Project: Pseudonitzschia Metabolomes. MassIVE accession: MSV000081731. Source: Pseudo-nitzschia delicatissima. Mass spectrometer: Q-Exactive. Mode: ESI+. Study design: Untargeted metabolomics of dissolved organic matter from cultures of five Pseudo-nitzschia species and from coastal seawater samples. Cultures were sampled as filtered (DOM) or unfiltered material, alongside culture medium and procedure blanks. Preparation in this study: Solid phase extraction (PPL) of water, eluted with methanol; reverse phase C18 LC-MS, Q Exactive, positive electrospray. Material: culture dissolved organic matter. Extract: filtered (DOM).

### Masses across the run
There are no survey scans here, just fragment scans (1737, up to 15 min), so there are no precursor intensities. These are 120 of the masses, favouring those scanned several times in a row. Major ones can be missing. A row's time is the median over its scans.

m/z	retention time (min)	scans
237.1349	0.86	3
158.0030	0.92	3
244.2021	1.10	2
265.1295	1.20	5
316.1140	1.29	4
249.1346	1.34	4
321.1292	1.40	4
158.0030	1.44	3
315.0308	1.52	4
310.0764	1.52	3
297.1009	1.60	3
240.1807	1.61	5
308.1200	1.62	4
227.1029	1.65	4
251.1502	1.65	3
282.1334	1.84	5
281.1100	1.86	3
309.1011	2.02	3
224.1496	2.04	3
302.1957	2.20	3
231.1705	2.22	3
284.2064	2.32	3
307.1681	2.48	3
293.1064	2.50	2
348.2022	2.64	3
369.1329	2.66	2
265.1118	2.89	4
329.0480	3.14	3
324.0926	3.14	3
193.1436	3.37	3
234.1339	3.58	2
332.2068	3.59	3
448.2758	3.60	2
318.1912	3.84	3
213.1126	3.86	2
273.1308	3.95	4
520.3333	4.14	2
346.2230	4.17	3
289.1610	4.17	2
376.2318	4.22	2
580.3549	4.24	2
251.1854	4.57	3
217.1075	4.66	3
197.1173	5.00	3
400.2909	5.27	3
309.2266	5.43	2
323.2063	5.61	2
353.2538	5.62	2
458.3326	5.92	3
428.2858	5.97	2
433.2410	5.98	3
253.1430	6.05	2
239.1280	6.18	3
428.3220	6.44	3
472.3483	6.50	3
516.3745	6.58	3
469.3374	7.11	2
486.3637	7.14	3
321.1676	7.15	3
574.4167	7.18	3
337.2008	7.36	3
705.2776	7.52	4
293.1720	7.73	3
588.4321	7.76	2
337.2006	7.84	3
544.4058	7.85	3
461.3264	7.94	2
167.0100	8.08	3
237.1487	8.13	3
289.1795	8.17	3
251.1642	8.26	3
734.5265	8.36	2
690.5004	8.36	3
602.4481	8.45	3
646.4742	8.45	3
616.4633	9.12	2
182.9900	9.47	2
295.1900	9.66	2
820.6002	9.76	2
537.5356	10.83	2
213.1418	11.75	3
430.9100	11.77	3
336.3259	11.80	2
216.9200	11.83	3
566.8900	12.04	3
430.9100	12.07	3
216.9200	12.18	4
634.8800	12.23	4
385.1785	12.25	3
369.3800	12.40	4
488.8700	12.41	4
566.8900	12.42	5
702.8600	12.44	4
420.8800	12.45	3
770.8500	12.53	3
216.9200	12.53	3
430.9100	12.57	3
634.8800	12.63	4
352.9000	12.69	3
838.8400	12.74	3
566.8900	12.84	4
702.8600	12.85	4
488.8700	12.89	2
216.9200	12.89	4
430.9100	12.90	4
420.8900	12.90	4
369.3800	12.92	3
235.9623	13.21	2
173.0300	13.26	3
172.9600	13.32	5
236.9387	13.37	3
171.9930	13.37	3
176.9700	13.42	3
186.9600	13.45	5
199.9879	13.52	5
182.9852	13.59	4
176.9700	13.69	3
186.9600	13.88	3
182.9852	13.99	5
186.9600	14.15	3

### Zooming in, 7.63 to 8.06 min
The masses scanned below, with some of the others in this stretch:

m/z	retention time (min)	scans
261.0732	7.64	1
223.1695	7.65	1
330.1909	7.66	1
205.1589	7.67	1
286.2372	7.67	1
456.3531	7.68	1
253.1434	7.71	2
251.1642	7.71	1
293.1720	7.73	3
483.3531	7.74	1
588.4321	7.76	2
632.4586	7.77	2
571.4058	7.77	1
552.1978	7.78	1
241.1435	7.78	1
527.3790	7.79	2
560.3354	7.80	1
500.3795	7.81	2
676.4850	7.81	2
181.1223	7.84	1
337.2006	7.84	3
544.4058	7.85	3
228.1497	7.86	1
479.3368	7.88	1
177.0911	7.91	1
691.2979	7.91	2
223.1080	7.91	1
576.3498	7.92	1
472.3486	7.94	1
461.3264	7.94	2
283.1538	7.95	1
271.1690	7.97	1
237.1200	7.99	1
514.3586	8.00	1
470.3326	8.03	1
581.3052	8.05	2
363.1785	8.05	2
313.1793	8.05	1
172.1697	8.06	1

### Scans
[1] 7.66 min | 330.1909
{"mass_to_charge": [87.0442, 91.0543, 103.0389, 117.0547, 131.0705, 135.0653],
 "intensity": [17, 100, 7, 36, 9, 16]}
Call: The ion is C16H28NO6+. Confidence 1.00.

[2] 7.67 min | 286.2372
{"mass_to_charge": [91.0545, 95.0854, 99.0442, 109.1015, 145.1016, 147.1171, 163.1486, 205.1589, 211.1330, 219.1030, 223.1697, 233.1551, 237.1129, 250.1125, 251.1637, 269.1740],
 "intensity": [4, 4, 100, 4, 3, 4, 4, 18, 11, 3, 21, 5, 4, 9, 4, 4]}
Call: Ion formula probably C16H32NO3+. This scan alone may not settle the call. Confidence 0.72.

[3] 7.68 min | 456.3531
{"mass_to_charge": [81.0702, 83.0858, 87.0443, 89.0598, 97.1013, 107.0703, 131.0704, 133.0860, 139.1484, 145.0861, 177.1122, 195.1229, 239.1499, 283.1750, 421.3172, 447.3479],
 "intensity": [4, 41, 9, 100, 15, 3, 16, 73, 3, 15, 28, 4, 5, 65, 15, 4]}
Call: Assigned product ions: 283.1750 C12H27O7+, 133.0860 C6H13O3+, 89.0598 C4H9O2+, 83.0858 C6H11+. Likely formula C22H46O8 ([M+NH4]+, ion C22H50NO8+). Confidence 0.99.

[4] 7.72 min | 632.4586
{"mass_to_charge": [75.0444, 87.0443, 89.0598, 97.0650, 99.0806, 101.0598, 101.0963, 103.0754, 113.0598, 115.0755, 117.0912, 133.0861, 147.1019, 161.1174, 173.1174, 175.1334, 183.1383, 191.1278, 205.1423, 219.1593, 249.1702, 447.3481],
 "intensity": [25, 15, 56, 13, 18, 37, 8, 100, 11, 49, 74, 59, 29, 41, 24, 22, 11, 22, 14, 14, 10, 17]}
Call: Likely formula C30H62O12 ([M+NH4]+, ion C30H66NO12+). Confidence 0.99. Class: Organooxygen compounds.

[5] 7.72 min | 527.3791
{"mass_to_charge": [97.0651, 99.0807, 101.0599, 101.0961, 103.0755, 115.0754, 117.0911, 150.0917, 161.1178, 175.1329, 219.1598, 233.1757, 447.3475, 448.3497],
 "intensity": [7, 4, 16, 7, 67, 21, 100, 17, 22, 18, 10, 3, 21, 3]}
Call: Fragments: 175.1329 C9H19O3+, 161.1178 C8H17O3+, 117.0911 C6H13O2+, 115.0754 C6H11O2+, 103.0755 C5H11O2+, 101.0599 C5H9O2+. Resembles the [M+H]+ spectrum of PPG (8) (CC(O)COC(C)COC(C)COC(C)COC(C)COC(C)COC(C)COC(C)CO, m/z 483.3528); the precursor differs by +C2H4O. So [M+H]+ of C26H54O10. The link is tentative.

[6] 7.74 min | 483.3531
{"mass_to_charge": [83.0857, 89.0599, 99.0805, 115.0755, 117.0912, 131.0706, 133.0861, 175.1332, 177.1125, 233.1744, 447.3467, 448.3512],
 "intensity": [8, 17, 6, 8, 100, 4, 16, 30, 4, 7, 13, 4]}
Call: Tentatively PPG (8), CC(O)COC(C)COC(C)COC(C)COC(C)COC(C)COC(C)COC(C)CO (C24H50O9, [M+H]+). Confidence 0.60. Class: Organooxygen compounds.
Candidates for C24H50O9 [M+H]+, with the chance of each:
0.60 PPG (8), CC(O)COC(C)COC(C)COC(C)COC(C)COC(C)COC(C)COC(C)CO
0.06 CC(O)COC(C)COC(C)COC(C)COCC(C)OCC(C)OCC(C)OCC(C)O
0.06 OCCCOCCCOCCCOCCCOCCCOCCCOCCCOCCCO
0.28 something else

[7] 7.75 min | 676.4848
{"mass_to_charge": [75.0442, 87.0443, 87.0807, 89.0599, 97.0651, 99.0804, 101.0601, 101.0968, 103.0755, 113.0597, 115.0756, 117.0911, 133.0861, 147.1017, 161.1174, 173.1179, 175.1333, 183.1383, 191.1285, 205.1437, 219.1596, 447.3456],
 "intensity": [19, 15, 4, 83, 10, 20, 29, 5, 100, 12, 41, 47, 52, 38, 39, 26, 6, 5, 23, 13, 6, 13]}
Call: Fragment formulas: 133.0861 C6H13O3+, 103.0755 C5H11O2+, 89.0599 C4H9O2+. Likely formula C32H66O13 ([M+NH4]+, ion C32H70NO13+). Confidence 0.82.

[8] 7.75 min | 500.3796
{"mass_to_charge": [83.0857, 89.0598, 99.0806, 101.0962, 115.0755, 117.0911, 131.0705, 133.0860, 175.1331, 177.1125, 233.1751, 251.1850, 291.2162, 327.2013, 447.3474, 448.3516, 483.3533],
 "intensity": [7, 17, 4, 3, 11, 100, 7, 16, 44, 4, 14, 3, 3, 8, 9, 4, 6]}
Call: Comes out with scan 6, and together they fit one molecule, C24H50O9, as [M+H]+ there and [M+NH4]+ here. Assigned ions: 175.1331 C9H19O3+, 117.0911 C6H13O2+, 89.0598 C4H9O2+. Likely PPG (8), CC(O)COC(C)COC(C)COC(C)COC(C)COC(C)COC(C)COC(C)CO or a close isomer (C24H50O9, [M+NH4]+). Confidence 0.79. Class: Organooxygen compounds.
Candidates for C24H50O9 [M+NH4]+, with the chance of each:
0.46 PPG (8), CC(O)COC(C)COC(C)COC(C)COC(C)COC(C)COC(C)COC(C)CO
0.11 CC(O)COC(C)COC(C)COC(C)COCC(C)OCC(C)OCC(C)OCC(C)O
0.07 OCCCOCCCOCCCOCCCOCCCOCCCOCCCOCCCO
0.36 something else

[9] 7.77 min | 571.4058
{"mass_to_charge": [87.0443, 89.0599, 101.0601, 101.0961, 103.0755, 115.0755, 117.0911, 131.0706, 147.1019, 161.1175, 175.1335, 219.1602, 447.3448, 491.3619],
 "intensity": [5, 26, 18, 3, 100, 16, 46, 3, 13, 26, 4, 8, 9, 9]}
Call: Likely formula C28H58O11 ([M+H]+, ion C28H59O11+). Confidence 0.94. Class: Organooxygen compounds.
Candidates for C28H58O11 [M+H]+, with the chance of each:
0.09 COCC(O)COC(C)COC(C)COC(C)COC(C)COC(C)COC(C)COC(C)COC(C)CO
0.04 CC(CO)OCC(C)OCC(C)OCC(C)OCC(C)OCC(C)OCC(C)OCC(C)OCCOCCO (in silico)
0.87 something else

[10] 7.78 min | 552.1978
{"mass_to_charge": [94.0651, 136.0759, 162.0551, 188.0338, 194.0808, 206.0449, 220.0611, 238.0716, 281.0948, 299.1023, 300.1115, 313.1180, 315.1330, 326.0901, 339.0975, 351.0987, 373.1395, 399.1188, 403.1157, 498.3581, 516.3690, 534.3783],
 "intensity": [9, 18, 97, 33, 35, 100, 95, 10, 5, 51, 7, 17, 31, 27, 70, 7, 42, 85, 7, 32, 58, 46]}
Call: Ion formula probably C28H30N3O9+. Another ion of the same compound would help confirm this. Confidence 0.62.

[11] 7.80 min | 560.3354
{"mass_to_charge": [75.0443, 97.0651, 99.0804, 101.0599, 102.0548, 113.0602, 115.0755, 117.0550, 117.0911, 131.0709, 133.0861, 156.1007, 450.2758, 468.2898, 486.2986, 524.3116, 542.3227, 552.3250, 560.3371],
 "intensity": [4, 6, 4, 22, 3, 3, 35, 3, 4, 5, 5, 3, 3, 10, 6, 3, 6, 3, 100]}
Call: Tentative formulas, best first: C28H51NO8P+, score 0.87. The first would be C28H50NO8P as [M+H]+. Low-mass fragments fit 133.0861 C6H13O3+, 131.0709 C6H11O3+, 115.0755 C6H11O2+, 101.0599 C5H9O2+, 97.0651 C6H9O+.

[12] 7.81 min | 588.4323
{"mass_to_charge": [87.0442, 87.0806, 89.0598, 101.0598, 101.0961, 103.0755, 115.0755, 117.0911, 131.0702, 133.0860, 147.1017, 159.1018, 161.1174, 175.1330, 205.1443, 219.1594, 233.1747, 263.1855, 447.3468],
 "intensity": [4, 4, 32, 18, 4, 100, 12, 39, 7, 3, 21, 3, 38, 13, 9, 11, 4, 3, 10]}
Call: Elutes with scan 9, and together they fit one molecule, C28H58O11, as [M+H]+ there and [M+NH4]+ here. That would make the ion C28H62NO11+.

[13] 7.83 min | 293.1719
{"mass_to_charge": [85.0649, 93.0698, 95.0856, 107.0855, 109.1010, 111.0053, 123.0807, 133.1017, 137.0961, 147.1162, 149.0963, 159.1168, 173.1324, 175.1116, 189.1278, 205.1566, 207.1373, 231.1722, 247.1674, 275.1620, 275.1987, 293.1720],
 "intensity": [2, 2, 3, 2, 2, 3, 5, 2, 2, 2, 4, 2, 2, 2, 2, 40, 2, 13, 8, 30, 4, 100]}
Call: Fragments: 275.1620 C15H24NaO3+, 205.1566 C12H22NaO+. Likely formula C15H26O4 ([M+Na]+, ion C15H26NaO4+). Confidence 0.80.

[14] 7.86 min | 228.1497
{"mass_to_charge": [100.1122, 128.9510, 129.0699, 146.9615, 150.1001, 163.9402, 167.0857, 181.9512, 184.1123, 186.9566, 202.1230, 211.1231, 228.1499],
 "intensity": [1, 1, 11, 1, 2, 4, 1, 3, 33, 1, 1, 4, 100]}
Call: Peaks explained: 184.1123 C13H14N+, 129.0699 C10H9+. Ion formula probably C14H18N3+. Confidence 0.84.
Candidates for C14H14N2 [M+NH4]+, with the chance of each:
0.23 CC(C#N)C1CCC(C#N)c2ccccc21
0.77 something else

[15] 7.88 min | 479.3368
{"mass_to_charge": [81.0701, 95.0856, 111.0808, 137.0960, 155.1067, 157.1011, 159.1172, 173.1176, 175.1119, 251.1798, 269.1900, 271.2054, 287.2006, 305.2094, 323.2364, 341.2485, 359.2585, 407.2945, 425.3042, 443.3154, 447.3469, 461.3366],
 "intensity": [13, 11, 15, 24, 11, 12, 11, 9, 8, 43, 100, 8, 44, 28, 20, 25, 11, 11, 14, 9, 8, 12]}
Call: Likely formula C28H46O6 ([M+H]+, ion C28H47O6+). Confidence 0.82. Class: Steroids and steroid derivatives.

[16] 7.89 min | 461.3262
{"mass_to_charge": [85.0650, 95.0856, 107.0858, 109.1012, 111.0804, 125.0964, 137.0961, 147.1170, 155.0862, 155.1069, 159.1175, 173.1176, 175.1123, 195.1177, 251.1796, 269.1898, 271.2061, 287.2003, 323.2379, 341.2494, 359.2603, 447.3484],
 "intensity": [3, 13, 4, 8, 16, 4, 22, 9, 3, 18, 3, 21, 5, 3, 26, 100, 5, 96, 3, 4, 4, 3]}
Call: Elutes with scan 15, and together they fit one molecule, C28H46O6, as [M+H]+ there and [M+H-H2O]+ here. The ion is then C28H45O5+.

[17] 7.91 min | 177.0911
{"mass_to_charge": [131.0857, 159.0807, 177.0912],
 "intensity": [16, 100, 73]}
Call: The ion is C11H13O2+. Confidence 1.00.

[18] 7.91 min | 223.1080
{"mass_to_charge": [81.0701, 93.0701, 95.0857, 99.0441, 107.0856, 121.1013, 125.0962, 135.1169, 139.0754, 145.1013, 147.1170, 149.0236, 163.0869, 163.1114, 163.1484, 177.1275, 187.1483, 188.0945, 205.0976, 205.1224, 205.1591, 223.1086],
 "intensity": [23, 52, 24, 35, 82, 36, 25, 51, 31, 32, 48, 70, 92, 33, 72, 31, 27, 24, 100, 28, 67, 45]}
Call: Likely formula C11H14N2O3 ([M+H]+, ion C11H15N2O3+). Confidence 0.79.

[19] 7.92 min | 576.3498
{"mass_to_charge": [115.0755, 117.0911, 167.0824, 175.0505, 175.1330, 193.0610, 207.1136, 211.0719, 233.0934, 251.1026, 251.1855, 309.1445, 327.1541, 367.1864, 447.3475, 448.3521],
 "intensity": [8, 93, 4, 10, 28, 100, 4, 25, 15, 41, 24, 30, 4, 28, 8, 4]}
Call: Likely formula C27H46N2O10 ([M+NH4]+, ion C27H50N3O10+). Another ion of the same compound would help confirm this. Confidence 0.74.

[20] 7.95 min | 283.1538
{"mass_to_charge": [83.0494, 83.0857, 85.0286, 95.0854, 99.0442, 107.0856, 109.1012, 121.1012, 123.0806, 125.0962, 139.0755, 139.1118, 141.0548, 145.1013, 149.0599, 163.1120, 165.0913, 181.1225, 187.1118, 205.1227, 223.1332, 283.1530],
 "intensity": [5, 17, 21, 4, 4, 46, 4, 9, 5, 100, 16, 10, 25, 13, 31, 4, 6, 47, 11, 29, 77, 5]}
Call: Likely formula C15H22O5 ([M+H]+, ion C15H23O5+). Confidence 0.89.

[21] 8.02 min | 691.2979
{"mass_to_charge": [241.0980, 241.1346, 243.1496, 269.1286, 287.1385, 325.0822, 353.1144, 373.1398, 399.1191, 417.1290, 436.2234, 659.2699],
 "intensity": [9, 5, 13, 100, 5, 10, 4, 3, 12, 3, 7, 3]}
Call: Ion formula probably C36H43N4O10+. Confidence 0.65.

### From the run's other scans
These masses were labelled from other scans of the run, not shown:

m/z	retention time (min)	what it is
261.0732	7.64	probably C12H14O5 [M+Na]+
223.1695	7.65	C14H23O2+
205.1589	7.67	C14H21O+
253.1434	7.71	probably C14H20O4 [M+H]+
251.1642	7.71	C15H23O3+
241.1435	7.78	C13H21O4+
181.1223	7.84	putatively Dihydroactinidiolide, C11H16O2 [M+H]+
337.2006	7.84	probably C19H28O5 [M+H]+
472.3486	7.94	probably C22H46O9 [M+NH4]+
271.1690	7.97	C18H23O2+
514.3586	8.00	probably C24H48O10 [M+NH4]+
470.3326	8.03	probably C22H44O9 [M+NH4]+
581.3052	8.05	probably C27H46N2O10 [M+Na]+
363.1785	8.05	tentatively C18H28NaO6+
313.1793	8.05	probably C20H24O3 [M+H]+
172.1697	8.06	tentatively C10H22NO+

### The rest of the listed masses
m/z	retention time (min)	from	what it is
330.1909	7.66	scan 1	C16H28NO6+
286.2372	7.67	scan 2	tentatively C16H32NO3+
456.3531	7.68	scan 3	probably C22H46O8 [M+NH4]+, in a PEG-type series, so probably a contaminant
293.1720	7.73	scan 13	probably C15H26O4 [M+Na]+
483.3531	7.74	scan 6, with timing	probably [M+H]+ of the molecule that gives 500.3795 (likely PPG (8) or an isomer), usually a lab contaminant
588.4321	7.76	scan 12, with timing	probably [M+NH4]+ of the molecule that gives 571.4058 (C28H58O11)
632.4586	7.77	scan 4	probably C30H62O12 [M+NH4]+, in a PEG-type series, so probably a contaminant
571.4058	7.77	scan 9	probably C28H58O11 [M+H]+
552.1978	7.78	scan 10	tentatively C28H30N3O9+
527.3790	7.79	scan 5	probably C26H54O10 [M+H]+
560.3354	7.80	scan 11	unassigned
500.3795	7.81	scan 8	likely PPG (8) or an isomer, C24H50O9 [M+NH4]+, usually a lab contaminant
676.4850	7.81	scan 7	probably C32H66O13 [M+NH4]+, in a PEG-type series, so probably a contaminant
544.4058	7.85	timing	probably [M+NH4]+ of the molecule that gives 527.3790 (C26H54O10)
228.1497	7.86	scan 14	tentatively C14H18N3+
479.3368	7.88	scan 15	probably C28H46O6 [M+H]+
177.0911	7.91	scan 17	C11H13O2+
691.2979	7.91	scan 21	tentatively C36H43N4O10+
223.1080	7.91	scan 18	probably C11H14N2O3 [M+H]+
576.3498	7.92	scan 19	probably C27H46N2O10 [M+NH4]+
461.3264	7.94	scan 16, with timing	probably [M+H-H2O]+ of the molecule that gives 479.3368 (C28H46O6)
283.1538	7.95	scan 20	probably C15H22O5 [M+H]+
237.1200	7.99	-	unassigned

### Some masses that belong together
- At 7.77 min, 2 masses probably come from one molecule, C28H58O11: 571.4058 [M+H]+ and 588.4321 [M+NH4]+.
- At 7.79 min, 2 masses probably come from one molecule, C26H54O10: 527.3790 [M+H]+ and 544.4058 [M+NH4]+.
- At 7.81 min, 2 masses probably come from one molecule, likely PPG (8) or an isomer (C24H50O9), usually a lab contaminant: 500.3795 [M+NH4]+ and 483.3531 [M+H]+.
- At 7.88 min, 2 masses probably come from one molecule, C28H46O6: 479.3368 [M+H]+ and 461.3264 [M+H-H2O]+.